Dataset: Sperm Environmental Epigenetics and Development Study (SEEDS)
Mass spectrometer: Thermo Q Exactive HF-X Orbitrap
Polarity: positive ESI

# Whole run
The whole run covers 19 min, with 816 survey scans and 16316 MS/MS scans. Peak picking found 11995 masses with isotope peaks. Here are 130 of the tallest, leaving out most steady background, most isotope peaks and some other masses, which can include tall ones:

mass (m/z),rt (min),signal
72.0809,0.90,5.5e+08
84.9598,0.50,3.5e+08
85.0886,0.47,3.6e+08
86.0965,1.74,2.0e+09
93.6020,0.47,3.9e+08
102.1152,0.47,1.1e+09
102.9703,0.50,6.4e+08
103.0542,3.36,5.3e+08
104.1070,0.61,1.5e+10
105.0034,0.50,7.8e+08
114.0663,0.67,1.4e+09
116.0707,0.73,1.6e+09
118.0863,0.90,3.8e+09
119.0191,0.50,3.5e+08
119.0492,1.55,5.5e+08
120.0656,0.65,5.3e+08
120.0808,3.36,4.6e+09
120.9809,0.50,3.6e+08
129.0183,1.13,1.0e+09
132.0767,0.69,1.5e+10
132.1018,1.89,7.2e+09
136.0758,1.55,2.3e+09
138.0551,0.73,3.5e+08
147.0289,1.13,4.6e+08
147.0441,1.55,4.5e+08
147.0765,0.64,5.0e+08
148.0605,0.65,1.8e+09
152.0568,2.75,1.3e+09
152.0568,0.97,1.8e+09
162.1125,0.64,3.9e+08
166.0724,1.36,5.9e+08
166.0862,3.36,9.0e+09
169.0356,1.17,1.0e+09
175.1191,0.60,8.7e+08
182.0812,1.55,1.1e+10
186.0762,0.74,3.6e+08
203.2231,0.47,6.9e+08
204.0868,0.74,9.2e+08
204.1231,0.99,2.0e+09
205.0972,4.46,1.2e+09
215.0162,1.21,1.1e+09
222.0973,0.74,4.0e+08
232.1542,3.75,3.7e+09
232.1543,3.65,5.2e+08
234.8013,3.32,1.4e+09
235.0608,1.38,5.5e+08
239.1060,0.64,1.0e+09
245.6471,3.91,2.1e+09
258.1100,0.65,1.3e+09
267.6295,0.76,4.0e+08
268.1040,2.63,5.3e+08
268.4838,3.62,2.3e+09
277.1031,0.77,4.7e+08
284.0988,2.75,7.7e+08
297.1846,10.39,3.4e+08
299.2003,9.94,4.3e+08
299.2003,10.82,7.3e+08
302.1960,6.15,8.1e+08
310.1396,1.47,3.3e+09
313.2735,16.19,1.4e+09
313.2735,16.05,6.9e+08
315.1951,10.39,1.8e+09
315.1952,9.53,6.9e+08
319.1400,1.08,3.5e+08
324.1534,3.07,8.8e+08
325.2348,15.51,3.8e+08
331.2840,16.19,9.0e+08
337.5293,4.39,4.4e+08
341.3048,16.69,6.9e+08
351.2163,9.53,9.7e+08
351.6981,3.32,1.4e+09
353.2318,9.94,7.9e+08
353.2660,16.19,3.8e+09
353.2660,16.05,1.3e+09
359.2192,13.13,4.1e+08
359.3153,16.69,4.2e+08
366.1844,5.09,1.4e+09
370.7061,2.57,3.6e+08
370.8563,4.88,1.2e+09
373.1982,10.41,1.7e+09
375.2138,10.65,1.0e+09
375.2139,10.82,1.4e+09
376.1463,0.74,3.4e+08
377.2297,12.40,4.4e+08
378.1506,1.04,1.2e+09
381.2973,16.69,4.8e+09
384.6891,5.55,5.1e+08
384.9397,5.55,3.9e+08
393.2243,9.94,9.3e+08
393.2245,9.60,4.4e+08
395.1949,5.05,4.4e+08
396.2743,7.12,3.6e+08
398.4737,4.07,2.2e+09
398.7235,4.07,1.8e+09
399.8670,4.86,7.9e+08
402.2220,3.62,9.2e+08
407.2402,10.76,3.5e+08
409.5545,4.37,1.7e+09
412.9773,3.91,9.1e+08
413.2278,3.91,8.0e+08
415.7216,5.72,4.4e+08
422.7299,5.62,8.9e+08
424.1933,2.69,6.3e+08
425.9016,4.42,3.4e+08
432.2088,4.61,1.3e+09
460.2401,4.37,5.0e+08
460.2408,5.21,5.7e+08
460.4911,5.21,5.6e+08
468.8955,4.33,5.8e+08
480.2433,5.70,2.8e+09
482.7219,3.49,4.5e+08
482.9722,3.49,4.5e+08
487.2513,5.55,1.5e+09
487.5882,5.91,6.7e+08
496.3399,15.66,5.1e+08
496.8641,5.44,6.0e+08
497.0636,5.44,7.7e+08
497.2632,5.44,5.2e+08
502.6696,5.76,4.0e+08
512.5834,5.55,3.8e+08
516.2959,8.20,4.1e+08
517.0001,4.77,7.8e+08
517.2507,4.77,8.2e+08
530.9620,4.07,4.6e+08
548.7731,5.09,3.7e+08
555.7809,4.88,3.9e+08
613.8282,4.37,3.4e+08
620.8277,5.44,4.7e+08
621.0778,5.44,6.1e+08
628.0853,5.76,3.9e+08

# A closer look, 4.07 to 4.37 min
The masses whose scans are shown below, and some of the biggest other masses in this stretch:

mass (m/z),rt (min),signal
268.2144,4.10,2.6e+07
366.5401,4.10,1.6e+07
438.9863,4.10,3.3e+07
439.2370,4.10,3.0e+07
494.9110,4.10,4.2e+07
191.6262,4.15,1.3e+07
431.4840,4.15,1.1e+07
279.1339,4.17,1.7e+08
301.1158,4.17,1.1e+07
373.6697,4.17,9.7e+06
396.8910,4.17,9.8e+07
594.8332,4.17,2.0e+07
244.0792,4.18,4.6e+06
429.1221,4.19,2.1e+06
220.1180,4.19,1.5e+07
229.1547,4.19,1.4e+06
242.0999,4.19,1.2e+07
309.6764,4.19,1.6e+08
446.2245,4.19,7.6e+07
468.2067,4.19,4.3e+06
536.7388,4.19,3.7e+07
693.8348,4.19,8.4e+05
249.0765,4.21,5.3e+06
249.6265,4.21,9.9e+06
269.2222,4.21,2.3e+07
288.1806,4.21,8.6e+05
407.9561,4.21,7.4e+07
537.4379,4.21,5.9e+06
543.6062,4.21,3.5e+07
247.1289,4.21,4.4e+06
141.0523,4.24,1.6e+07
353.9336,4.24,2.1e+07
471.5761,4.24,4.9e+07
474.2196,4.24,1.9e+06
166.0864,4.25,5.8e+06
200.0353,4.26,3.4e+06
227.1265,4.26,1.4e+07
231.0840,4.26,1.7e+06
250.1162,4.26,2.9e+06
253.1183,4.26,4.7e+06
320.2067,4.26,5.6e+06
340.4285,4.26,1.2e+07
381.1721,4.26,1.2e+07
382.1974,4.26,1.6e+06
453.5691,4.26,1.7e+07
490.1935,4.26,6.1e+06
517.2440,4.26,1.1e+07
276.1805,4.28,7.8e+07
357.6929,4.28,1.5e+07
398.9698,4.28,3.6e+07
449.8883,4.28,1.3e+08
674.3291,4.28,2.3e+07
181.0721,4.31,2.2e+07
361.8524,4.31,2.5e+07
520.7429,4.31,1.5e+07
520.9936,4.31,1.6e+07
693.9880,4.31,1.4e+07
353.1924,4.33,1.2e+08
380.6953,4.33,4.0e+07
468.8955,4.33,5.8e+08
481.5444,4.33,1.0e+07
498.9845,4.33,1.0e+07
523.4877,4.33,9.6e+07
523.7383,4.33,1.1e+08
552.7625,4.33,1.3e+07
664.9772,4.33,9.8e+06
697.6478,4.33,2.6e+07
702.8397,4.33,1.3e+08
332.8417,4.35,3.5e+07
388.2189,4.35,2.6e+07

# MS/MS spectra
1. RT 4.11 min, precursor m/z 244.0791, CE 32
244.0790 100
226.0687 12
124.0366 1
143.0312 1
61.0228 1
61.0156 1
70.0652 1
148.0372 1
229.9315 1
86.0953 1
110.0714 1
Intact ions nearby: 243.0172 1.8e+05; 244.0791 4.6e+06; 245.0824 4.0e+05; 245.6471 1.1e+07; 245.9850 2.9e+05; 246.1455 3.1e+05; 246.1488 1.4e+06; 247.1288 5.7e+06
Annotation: Tentatively N-Acetyl-D-Mannosamine, CC(=O)NC(C=O)C(O)C(O)C(O)CO (C8H15NO6, [M+Na]+). Likely class: Organooxygen compounds.
Peaks:
  70.0652 C4H8N+ (C4H7NaO6 lost)
  124.0366 C4H7NNaO2+ (C4H8O4 lost)
  143.0312 C4H8NaO4+ (C4H7NO2 lost)
  226.0687 C8H13NNaO5+ (H2O lost)
  244.0790 precursor
Candidates for C8H15NO6 [M+Na]+, with the chance of each:
  N-Acetyl-D-Mannosamine, CC(=O)NC(C=O)C(O)C(O)C(O)CO: 68%
  N-acetylglucosamine, CC(=O)NC1C(O)OC(CO)C(O)C1O: 7%
  something else: 25%

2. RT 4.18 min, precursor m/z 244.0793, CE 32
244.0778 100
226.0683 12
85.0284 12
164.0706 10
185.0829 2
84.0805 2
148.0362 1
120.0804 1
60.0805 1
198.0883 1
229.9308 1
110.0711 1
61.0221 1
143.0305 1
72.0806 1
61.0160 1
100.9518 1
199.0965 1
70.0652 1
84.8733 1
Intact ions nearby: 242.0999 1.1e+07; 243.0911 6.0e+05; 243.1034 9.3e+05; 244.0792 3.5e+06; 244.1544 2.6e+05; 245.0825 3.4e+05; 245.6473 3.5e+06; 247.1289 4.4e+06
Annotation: Precursor loses H2O to 226.0683. Fragments with one fitting formula: 120.0804 C8H10N+, 110.0711 C5H8N3+, 85.0284 C4H5O2+, 84.0805 C5H10N+, 72.0806 C4H10N+, 70.0652 C4H8N+, 60.0805 C3H10N+. No confident formula. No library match.

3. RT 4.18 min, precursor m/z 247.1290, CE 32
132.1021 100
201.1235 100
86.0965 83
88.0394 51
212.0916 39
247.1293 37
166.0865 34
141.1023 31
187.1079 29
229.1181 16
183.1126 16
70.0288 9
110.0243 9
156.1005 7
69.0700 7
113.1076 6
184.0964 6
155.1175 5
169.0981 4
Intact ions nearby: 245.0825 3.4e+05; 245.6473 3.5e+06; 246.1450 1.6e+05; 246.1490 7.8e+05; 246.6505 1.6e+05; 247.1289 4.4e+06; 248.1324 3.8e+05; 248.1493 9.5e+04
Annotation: Likely formula C10H18N2O5 ([M+H]+, ion C10H19N2O5+).
Peaks:
  69.0700 C5H9+ (C5H10N2O5 lost)
  70.0288 C3H4NO+ (C7H15NO4 lost)
  86.0965 C5H12N+ (C5H7NO5 lost)
  88.0394 C3H6NO2+ (C7H13NO3 lost)
  110.0243 C5H4NO2+
  113.1076 C6H13N2+ (C4H6O5 lost)
  132.1021 C6H14NO2+ (C4H5NO3 lost)
  141.1023 C7H13N2O+ (C3H6O4 lost)
  155.1175 C8H15N2O+ (C2H4O4 lost)
  166.0865 C9H12NO2+
  169.0981 C8H13N2O2+ (C2H6O3 lost)
  183.1126 C9H15N2O2+ (CH2O2 + H2O lost)
  184.0964 C9H14NO3+ (CH5NO2 lost)
  187.1079 C8H15N2O3+ (C2H4O2 lost)
  201.1235 C9H17N2O3+ (CH2O2 lost)
  212.0916 C10H14NO4+ (H2O + NH3 lost)
  229.1181 C10H17N2O4+ (H2O lost)
  247.1293 precursor
Candidates for C10H18N2O5 [M+H]+, with the chance of each:
  beta-Aspartylleucine, CC(C)CC(NC(=O)CC(N)C(=O)O)C(=O)O: 43%
  Asp-Ile, CCC(C)C(NC(=O)C(N)CC(=O)O)C(=O)O: 3%
  something else: 54%

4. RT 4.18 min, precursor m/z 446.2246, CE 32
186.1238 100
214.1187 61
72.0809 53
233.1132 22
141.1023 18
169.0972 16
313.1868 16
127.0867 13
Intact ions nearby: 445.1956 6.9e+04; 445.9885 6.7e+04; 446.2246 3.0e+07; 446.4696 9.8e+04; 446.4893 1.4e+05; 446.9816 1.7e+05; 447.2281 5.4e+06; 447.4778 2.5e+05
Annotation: Likely formula C18H31N5O8 ([M+H]+, ion C18H32N5O8+). Likely class: Polypeptides.
Peaks:
  72.0809 C4H10N+
  127.0867 C6H11N2O+
  141.1023 C7H13N2O+
  169.0972 C8H13N2O2+
  186.1238 C8H16N3O2+
  214.1187 C9H16N3O3+
  233.1132 C9H17N2O5+
Candidates for C18H31N5O8 [M+H]+, with the chance of each:
  CC(C)C(NC(=O)C(N)CC(N)=O)C(=O)NC(C(=O)NC(CC(=O)O)C(=O)O)C(C)C (in silico): 16%
  something else: 84%

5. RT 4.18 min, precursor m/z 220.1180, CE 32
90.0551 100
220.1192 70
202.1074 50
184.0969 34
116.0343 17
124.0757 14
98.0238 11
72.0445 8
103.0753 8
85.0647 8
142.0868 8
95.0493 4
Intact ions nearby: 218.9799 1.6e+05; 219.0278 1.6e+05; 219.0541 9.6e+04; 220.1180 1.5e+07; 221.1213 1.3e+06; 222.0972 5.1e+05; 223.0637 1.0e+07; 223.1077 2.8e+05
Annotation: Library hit: pantothenic acid; C9H17NO5; [M+H]+; CC(C)(CO)C(O)C(=O)NCCC(=O)O. Belongs to Organooxygen compounds.
Peaks:
  72.0445 C3H6NO+ (C6H12O4 lost)
  85.0647 C5H9O+ (C4H9NO4 lost)
  90.0551 C3H8NO2+ (C6H10O3 lost)
  95.0493 C6H7O+
  98.0238 C4H4NO2+
  103.0753 C5H11O2+ (*C(O)C(C)(C)CO)
  116.0343 C4H6NO3+ (*C(=O)NCCC(=O)O)
  124.0757 C7H10NO+
  142.0868 C7H12NO2+ (C2H6O3 lost)
  184.0969 C9H14NO3+ (2 H2O lost)
  202.1074 C9H16NO4+ (H2O lost)
  220.1192 precursor

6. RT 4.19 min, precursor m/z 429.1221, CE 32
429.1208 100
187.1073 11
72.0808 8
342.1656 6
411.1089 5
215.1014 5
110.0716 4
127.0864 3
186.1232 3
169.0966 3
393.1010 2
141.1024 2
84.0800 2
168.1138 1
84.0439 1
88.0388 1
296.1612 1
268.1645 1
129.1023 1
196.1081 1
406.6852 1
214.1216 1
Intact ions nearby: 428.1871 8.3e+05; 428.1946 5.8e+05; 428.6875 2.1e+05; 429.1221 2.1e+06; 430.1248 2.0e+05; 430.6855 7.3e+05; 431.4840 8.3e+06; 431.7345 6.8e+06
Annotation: Precursor loses 2 H2O to 393.1010. Fragments with one fitting formula: 141.1024 C7H13N2O+, 129.1023 C6H13N2O+, 127.0864 C6H11N2O+, 110.0716 C5H8N3+, 88.0388 C3H6NO2+, 84.0439 C4H6NO+, 72.0808 C4H10N+. No confident formula. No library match.

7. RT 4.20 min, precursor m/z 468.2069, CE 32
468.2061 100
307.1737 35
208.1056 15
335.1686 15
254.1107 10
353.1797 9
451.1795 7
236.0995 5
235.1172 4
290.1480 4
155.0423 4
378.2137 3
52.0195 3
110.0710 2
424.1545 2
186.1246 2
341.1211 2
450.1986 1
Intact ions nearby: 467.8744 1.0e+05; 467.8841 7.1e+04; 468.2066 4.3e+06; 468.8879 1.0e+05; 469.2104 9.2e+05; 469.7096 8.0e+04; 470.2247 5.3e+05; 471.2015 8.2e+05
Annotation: Elutes with scan 4, and the two masses fit one molecule, C18H31N5O8, as [M+H]+ there and [M+Na]+ here. The ion is then C18H31N5NaO8+.
Peaks:
  110.0710 C5H8N3+
  155.0423 C4H8N2NaO3+
  208.1056 C8H15N3NaO2+
  236.0995 C6H14N5O5+
  290.1480 C13H21N3NaO3+ (C5H10N2O5 lost)
  307.1737 C13H24N4NaO3+ (C5H7NO5 lost)
  353.1797 C14H26N4NaO5+ (C4H5NO3 lost)
  451.1795 C18H28N4NaO8+ (NH3 lost)
  468.2061 precursor
Candidates for C18H31N5O8 [M+Na]+, with the chance of each:
  CC(C)C(NC(=O)C(N)CC(N)=O)C(=O)NC(C(=O)NC(CC(=O)O)C(=O)O)C(C)C (in silico): 18%
  something else: 82%

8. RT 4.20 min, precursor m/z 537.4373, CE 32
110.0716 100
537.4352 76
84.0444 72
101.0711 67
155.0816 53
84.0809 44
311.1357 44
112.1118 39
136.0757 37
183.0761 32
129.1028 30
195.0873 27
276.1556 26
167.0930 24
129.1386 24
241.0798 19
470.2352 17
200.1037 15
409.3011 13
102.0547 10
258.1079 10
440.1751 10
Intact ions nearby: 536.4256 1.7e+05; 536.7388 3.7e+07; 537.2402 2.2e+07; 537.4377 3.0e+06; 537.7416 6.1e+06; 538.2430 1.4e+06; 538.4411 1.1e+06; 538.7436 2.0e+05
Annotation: Fragments with one fitting formula: 167.0930 C7H11N4O+, 155.0816 C7H11N2O2+, 136.0757 C8H10NO+, 129.1386 C7H17N2+, 129.1028 C6H13N2O+, 112.1118 C7H14N+, 110.0716 C5H8N3+, 102.0547 C4H8NO2+, 101.0711 C4H9N2O+, 84.0809 C5H10N+, 84.0444 C4H6NO+. Ranked ion formulas (unconfirmed): C30H57N4O4+ 0.09. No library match. The spectrum may be mixed.

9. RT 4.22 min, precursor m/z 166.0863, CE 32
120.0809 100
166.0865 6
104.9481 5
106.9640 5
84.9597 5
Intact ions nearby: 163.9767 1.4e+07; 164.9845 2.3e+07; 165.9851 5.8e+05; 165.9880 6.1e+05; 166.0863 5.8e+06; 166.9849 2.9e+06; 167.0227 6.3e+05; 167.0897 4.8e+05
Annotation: Ion formula C9H12NO2+; adduct and structure open. A better scan would help confirm this.
Peaks:
  120.0809 C8H10N+ (CH2O2 lost)
  166.0865 precursor

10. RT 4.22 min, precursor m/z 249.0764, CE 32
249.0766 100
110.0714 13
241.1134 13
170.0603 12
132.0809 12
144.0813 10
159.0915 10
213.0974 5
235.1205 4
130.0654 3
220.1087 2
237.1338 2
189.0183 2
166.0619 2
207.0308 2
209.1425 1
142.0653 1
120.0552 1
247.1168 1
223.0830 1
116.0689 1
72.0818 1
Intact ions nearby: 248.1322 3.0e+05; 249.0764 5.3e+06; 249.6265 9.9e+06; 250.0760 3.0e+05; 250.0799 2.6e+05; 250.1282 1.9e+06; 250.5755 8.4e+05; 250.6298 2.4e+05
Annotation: Fragments with one fitting formula: 144.0813 C10H10N+, 142.0653 C10H8N+, 130.0654 C9H8N+, 110.0714 C5H8N3+. No confident formula. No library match. The spectrum may be mixed.

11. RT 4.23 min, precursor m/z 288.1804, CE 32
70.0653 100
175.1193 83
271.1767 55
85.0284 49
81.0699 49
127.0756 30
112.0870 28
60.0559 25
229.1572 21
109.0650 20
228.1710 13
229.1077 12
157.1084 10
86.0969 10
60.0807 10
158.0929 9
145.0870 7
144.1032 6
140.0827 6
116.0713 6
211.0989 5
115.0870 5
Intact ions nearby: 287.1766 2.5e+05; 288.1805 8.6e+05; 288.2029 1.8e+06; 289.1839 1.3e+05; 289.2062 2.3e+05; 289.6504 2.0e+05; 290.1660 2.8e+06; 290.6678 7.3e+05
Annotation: Likely formula C14H25NO5 ([M+H]+, ion C14H26NO5+). The spectrum may be mixed.
Peaks:
  60.0807 C3H10N+
  70.0653 C4H8N+
  81.0699 C6H9+
  85.0284 C4H5O2+
  86.0969 C5H12N+
  109.0650 C7H9O+ (C7H17NO4 lost)
  116.0713 C5H10NO2+ (C9H16O3 lost)
  127.0756 C7H11O2+ (C7H15NO3 lost)
  145.0870 C7H13O3+ (C7H13NO2 lost)
  229.1077 C11H17O5+ (C3H9N lost)

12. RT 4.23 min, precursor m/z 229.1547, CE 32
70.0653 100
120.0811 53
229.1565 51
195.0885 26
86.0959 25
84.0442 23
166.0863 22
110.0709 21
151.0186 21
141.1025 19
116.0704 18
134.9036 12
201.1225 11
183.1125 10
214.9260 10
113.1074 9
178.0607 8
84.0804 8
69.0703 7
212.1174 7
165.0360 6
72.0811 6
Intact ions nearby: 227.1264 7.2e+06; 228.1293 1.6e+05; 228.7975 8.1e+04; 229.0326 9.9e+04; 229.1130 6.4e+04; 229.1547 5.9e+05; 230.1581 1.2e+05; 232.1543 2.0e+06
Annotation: Precursor loses C2H4 to 201.1225, C2H6O to 183.1125. Ranked ion formulas (unconfirmed): C11H21N2O3+ 0.57. Top candidate: [M+H]+ of C11H20N2O3. If C11H21N2O3+: assigned product ions: 183.1125 C9H15N2O2+, 166.0863 C9H12NO2+, 141.1025 C7H13N2O+, 120.0811 C8H10N+, 116.0704 C5H10NO2+, 113.1074 C6H13N2+, 86.0959 C5H12N+, 84.0804 C5H10N+, 84.0442 C4H6NO+, 72.0811 C4H10N+, 70.0653 C4H8N+, 69.0703 C5H9+. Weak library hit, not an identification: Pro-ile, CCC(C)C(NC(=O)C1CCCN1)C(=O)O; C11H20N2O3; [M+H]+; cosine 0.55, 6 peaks.

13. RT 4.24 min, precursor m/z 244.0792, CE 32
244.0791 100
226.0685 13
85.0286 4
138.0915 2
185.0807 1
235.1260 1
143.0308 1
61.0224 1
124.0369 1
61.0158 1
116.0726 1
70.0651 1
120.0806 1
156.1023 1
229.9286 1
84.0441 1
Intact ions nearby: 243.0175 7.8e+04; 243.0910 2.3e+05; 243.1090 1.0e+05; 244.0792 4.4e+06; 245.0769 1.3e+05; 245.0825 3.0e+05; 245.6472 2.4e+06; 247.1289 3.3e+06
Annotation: Tentatively N-acetylglucosamine, CC(=O)NC1C(O)OC(CO)C(O)C1O or a related isomer (C8H15NO6, [M+Na]+). Likely class: Organooxygen compounds.
Peaks:
  70.0651 C4H8N+ (C4H7NaO6 lost)
  84.0441 C4H6NO+ (C4H9NaO5 lost)
  85.0286 C4H5O2+ (C4H10NNaO4 lost)
  124.0369 C4H7NNaO2+ (C4H8O4 lost)
  143.0308 C4H8NaO4+ (C4H7NO2 lost)
  226.0685 C8H13NNaO5+ (H2O lost)
  244.0791 precursor
Candidates for C8H15NO6 [M+Na]+, with the chance of each:
  N-acetylglucosamine, CC(=O)NC1C(O)OC(CO)C(O)C1O: 16%
  N-Acetyl-D-Mannosamine, CC(=O)NC(C=O)C(O)C(O)C(O)CO: 7%
  2-ethanimidoyl-6-(hydroxymethyl)oxane-2,3,4,5-tetrol, CC(=N)C1(O)OC(CO)C(O)C(O)C1O: 4%
  CN(C=O)C1C(O)OC(CO)C(O)C1O: 4%
  something else: 69%

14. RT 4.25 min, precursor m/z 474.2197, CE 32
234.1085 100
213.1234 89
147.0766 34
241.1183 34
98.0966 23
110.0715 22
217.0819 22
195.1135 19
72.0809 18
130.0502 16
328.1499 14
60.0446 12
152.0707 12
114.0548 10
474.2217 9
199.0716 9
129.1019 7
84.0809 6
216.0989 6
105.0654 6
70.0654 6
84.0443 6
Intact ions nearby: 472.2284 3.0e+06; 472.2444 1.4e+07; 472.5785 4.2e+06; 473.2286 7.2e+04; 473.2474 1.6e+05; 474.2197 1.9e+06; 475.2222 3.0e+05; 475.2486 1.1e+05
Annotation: Best ion formula, uncertain: C19H32N5O9+. This ion alone may not settle the call.
Peaks:
  60.0446 C2H6NO+
  70.0654 C4H8N+
  72.0809 C4H10N+
  84.0443 C4H6NO+
  84.0809 C5H10N+
  98.0966 C6H12N+
  105.0654 C3H9N2O2+
  110.0715 C5H8N3+
  114.0548 C5H8NO2+
  129.1019 C6H13N2O+
  130.0502 C5H8NO3+
  147.0766 C5H11N2O3+
  152.0707 C8H10NO2+
  195.1135 C10H15N2O2+
  199.0716 C8H11N2O4+
  213.1234 C10H17N2O3+
  216.0989 C8H14N3O4+
  217.0819 C8H13N2O5+
  234.1085 C8H16N3O5+
  241.1183 C11H17N2O4+
  328.1499 C14H22N3O6+ (C5H10N2O3 lost)
  474.2217 precursor

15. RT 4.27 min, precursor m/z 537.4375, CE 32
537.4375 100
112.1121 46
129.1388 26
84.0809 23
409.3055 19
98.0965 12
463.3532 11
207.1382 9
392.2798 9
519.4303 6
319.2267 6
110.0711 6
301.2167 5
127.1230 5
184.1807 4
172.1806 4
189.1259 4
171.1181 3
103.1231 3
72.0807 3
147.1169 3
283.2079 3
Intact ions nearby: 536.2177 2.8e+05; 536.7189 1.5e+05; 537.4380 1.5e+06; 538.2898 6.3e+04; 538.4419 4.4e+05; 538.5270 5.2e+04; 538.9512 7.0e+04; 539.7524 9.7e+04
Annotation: Ranked ion formulas (unconfirmed): C30H57N4O4+ 0.51. Top candidate: [M+H]+ of C30H56N4O4. If C30H57N4O4+: assigned product ions: 463.3532 C27H47N2O4+, 409.3055 C23H41N2O4+, 392.2798 C23H38NO4+, 319.2267 C20H31O3+, 207.1382 C13H19O2+, 184.1807 C10H22N3+, 172.1806 C9H22N3+, 147.1169 C11H15+, 129.1388 C7H17N2+, 127.1230 C7H15N2+, 112.1121 C7H14N+, 110.0711 C5H8N3+, 103.1231 C5H15N2+, 98.0965 C6H12N+, 84.0809 C5H10N+, 72.0807 C4H10N+. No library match.

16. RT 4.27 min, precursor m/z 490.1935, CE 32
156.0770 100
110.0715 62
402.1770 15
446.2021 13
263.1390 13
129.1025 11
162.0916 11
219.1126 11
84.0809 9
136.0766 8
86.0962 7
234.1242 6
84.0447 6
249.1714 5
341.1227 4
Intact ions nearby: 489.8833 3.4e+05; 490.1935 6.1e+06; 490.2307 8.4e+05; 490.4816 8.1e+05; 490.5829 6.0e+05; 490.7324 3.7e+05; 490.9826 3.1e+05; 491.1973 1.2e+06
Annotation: Likely formula C22H27N5O8 ([M+H]+, ion C22H28N5O8+).
Peaks:
  84.0447 C4H6NO+
  84.0809 C5H10N+
  86.0962 C5H12N+
  110.0715 C5H8N3+
  129.1025 C6H13N2O+
  136.0766 C8H10NO+
  156.0770 C6H10N3O2+
  162.0916 C10H12NO+
  219.1126 C12H15N2O2+
  234.1242 C12H16N3O2+
  249.1714 C13H21N4O+
  263.1390 C14H19N2O3+
  341.1227 C16H21O8+ (C6H7N5 lost)
  402.1770 C19H24N5O5+ (C3H4O3 lost)
Candidates for C22H27N5O8 [M+H]+, with the chance of each:
  CC(=O)NC(CCC(=O)O)C(=O)NC(Cc1ccc(O)cc1)C(=O)NC(Cc1cnc[nH]1)C(=O)O (in silico): 11%
  something else: 89%

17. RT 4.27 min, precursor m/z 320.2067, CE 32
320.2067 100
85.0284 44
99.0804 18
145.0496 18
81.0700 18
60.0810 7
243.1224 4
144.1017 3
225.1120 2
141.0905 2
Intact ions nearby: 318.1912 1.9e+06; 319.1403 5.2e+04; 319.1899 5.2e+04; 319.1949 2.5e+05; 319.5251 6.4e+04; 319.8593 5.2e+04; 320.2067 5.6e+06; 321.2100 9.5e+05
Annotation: CAR 8:0;O2, C15H29NO6, [M+H]+; acylcarnitine by its class-specific fragments.
Peaks:
  60.0810 C3H10N+
  81.0700 C6H9+
  85.0284 C4H5O2+
  99.0804 C6H11O+
  141.0905 C8H13O2+ (C7H17NO4 lost)
  144.1017 C7H14NO2+ (C8H16O4 lost)
  145.0496 C6H9O4+ (C9H21NO2 lost)
  225.1120 C12H17O4+
  243.1224 C12H19O5+
  320.2067 precursor

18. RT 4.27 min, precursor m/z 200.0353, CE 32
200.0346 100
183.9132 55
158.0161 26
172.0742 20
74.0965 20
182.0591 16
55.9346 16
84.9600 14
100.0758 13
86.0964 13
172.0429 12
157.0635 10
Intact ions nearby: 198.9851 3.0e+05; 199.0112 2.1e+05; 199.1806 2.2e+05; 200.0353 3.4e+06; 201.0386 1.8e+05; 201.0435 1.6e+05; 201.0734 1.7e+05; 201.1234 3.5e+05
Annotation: No confident formula. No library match.

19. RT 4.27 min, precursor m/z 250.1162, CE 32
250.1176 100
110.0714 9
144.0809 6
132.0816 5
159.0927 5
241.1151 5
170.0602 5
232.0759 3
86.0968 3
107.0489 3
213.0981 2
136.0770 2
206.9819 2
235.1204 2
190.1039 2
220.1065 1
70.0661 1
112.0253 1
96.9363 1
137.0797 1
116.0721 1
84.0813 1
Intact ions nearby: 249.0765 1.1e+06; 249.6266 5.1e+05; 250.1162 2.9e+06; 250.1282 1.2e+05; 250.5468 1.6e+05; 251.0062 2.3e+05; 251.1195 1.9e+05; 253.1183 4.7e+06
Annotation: Precursor loses CH2O to 220.1065. Fragments with one fitting formula: 110.0714 C5H8N3+, 107.0489 C7H7O+, 86.0968 C5H12N+, 84.0813 C5H10N+. No confident formula. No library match.

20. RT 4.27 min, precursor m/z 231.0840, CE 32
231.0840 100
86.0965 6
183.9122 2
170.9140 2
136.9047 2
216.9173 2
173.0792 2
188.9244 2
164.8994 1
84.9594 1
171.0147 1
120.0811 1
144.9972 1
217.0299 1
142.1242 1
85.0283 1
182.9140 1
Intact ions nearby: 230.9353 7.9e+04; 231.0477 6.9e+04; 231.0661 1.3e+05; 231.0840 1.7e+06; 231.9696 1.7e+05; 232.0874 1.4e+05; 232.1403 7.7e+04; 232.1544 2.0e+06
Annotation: No confident formula. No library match.

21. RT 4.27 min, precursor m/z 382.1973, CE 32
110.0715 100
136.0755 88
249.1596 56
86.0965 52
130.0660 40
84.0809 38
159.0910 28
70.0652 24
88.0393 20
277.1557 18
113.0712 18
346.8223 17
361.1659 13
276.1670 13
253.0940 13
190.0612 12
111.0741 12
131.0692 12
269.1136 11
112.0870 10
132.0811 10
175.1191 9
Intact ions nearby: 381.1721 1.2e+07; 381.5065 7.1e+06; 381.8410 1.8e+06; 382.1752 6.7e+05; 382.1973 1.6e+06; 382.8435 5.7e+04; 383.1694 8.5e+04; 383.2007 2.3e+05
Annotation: Likely formula C18H27N3O6 ([M+H]+, ion C18H28N3O6+). Likely class: Polypeptides. A better scan would help confirm this. The spectrum may be mixed.
Peaks:
  70.0652 C4H8N+
  84.0809 C5H10N+
  86.0965 C5H12N+
  88.0393 C3H6NO2+
  110.0715 C5H8N3+
  112.0870 C5H10N3+
  113.0712 C5H9N2O+
  130.0660 C9H8N+
  132.0811 C9H10N+
  136.0755 C8H10NO+
  159.0910 C10H11N2+
  190.0612 C9H8N3O2+ (C9H20O4 lost)
  249.1596 C14H21N2O2+ (C4H7NO4 lost)
  253.0940 C12H15NO5+•
  269.1136 C12H17N2O5+ (C6H11NO lost)
  277.1557 C15H21N2O3+ (C3H7NO3 lost)
Candidates for C18H27N3O6 [M+H]+, with the chance of each:
  Leu-Tyr-Ser, CC(C)CC(N)C(=O)NC(Cc1ccc(O)cc1)C(=O)NC(CO)C(=O)O: 29%
  Ile-Tyr-Ser, CCC(C)C(N)C(=O)NC(Cc1ccc(O)cc1)C(=O)NC(CO)C(=O)O: 3%
  something else: 68%

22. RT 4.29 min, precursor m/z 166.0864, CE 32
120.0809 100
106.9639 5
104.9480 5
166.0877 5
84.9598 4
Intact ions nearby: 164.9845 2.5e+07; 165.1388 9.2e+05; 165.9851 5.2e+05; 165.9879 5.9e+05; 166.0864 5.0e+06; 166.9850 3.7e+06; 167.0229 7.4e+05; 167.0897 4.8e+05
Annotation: Ion formula C9H12NO2+; adduct and structure open. A better scan would help confirm this.
Peaks:
  120.0809 C8H10N+ (CH2O2 lost)
  166.0877 precursor

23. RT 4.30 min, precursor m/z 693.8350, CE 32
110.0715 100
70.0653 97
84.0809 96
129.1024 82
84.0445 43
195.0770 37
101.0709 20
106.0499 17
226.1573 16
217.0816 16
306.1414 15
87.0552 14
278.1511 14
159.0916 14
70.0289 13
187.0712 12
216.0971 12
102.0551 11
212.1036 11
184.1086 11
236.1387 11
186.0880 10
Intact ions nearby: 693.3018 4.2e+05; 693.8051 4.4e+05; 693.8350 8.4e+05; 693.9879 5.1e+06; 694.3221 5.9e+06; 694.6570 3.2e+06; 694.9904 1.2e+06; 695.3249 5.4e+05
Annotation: Fragments with one fitting formula: 159.0916 C10H11N2+, 129.1024 C6H13N2O+, 110.0715 C5H8N3+, 106.0499 C3H8NO3+, 102.0551 C4H8NO2+, 101.0709 C4H9N2O+, 87.0552 C3H7N2O+, 84.0809 C5H10N+, 84.0445 C4H6NO+, 70.0653 C4H8N+, 70.0289 C3H4NO+. No confident formula. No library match. The spectrum may be mixed.

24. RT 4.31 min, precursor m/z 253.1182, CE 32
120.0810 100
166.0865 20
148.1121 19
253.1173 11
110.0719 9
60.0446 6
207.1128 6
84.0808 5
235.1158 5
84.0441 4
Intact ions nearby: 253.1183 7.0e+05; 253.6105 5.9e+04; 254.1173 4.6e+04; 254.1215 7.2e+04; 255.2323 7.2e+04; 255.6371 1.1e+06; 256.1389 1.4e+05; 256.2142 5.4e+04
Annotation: Formula C12H16N2O4, ion [M+H]+. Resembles Ser-phe (NC(CO)C(=O)NC(Cc1ccccc1)C(=O)O) but not peak for peak; possibly an isomer. (Organic acids and derivatives > Carboxylic acids and derivatives).
Peaks:
  60.0446 C2H6NO+ (C10H11NO3 lost)
  84.0441 C4H6NO+ (C8H11NO3 lost)
  84.0808 C5H10N+ (C7H7NO4 lost)
  120.0810 C8H10N+ (C4H7NO4 lost)
  166.0865 C9H12NO2+ (C3H5NO2 lost)
  207.1128 C11H15N2O2+ (CH2O2 lost)
  253.1173 precursor

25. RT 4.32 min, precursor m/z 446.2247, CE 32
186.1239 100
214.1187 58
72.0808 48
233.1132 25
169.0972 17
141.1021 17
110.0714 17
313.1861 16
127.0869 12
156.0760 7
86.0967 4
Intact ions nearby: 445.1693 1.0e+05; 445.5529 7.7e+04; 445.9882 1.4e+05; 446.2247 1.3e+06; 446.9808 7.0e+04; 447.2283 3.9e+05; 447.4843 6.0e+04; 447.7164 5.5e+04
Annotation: Likely formula C18H31N5O8 ([M+H]+, ion C18H32N5O8+). Likely class: Polypeptides.
Peaks:
  72.0808 C4H10N+
  86.0967 C5H12N+
  110.0714 C5H8N3+
  127.0869 C6H11N2O+
  141.1021 C7H13N2O+
  156.0760 C6H10N3O2+
  169.0972 C8H13N2O2+
  186.1239 C8H16N3O2+
  214.1187 C9H16N3O3+
  233.1132 C9H17N2O5+
  313.1861 C13H29O8+ (C5H3N5 lost)
Candidates for C18H31N5O8 [M+H]+, with the chance of each:
  CC(C)C(NC(=O)C(N)CC(N)=O)C(=O)NC(C(=O)NC(CC(=O)O)C(=O)O)C(C)C (in silico): 16%
  something else: 84%

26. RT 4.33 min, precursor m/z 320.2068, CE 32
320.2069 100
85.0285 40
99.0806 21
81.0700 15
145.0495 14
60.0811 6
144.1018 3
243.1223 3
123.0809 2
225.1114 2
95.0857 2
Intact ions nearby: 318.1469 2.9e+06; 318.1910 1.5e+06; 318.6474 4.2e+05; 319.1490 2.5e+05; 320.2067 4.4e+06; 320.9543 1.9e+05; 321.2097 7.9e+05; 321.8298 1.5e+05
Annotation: [M+H]+ of CAR 8:0;O2, C15H29NO6 (rule-based lipid annotation).
Peaks:
  60.0811 C3H10N+
  81.0700 C6H9+
  85.0285 C4H5O2+
  95.0857 C7H11+
  99.0806 C6H11O+
  123.0809 C8H11O+
  144.1018 C7H14NO2+ (C8H16O4 lost)
  145.0495 C6H9O4+ (C9H21NO2 lost)
  225.1114 C12H17O4+
  243.1223 C12H19O5+
  320.2069 precursor

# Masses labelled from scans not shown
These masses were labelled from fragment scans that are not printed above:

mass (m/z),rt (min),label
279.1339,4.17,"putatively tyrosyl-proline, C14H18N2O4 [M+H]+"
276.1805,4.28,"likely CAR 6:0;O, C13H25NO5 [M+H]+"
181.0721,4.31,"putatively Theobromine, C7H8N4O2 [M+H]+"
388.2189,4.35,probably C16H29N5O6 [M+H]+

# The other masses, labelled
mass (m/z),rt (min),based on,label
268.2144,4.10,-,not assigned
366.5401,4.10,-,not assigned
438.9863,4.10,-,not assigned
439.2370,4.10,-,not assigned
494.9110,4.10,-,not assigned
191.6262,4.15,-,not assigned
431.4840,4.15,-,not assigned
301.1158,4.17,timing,probably [M+Na]+ of the molecule that gives 279.1339 (putatively tyrosyl-proline)
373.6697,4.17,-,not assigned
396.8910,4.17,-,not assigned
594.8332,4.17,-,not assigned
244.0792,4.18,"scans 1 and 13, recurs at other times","tentatively N-Acetyl-D-Mannosamine, C8H15NO6 [M+Na]+ (perhaps background, or a peak's tail)"
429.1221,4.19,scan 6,not assigned
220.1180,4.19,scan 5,"putatively pantothenic acid, C9H17NO5 [M+H]+"
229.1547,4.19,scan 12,not assigned
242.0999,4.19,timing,probably [M+Na]+ of the molecule that gives 220.1180 (putatively pantothenic acid)
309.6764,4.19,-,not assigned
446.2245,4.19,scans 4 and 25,probably C18H31N5O8 [M+H]+
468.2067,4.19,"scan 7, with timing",probably [M+Na]+ of the molecule that gives 446.2245 (C18H31N5O8)
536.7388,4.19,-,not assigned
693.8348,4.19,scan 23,not assigned
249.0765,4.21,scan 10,not assigned
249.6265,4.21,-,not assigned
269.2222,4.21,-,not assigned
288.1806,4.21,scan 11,probably C14H25NO5 [M+H]+ (the spectrum may be mixed)
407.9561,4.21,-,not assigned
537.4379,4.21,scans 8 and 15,not assigned
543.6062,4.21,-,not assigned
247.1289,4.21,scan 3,probably C10H18N2O5 [M+H]+
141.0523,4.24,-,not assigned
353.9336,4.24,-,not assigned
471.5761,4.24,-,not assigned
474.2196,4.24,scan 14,tentatively C19H32N5O9+
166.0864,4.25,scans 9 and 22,probably C9H12NO2+
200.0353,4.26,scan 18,not assigned
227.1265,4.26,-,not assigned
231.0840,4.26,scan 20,not assigned
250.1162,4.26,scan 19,not assigned
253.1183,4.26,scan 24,"tentatively Ser-phe or an isomer, C12H16N2O4 [M+H]+"
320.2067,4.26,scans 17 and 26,"CAR 8:0;O2, C15H29NO6 [M+H]+"
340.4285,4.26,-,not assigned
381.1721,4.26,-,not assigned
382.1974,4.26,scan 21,probably C18H27N3O6 [M+H]+ (the spectrum may be mixed)
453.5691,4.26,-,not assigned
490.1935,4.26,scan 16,probably C22H27N5O8 [M+H]+
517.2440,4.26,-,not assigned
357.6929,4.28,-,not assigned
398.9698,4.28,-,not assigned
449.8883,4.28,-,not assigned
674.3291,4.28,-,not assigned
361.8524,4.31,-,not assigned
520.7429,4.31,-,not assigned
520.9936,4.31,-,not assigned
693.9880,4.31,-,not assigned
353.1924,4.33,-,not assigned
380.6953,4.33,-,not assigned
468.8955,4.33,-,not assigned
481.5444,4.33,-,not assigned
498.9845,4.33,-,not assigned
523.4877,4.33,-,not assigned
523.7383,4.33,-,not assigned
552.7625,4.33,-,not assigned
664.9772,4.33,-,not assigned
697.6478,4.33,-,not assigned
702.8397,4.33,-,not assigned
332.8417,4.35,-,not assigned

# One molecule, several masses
- At 4.17 min, 2 masses probably come from one molecule, putatively tyrosyl-proline (C14H18N2O4): 279.1339 [M+H]+ and 301.1158 [M+Na]+.
- At 4.19 min, 2 masses probably come from one molecule, putatively pantothenic acid (C9H17NO5): 220.1180 [M+H]+ and 242.0999 [M+Na]+.
- At 4.19 min, 2 masses probably come from one molecule, C18H31N5O8: 446.2245 [M+H]+ and 468.2067 [M+Na]+.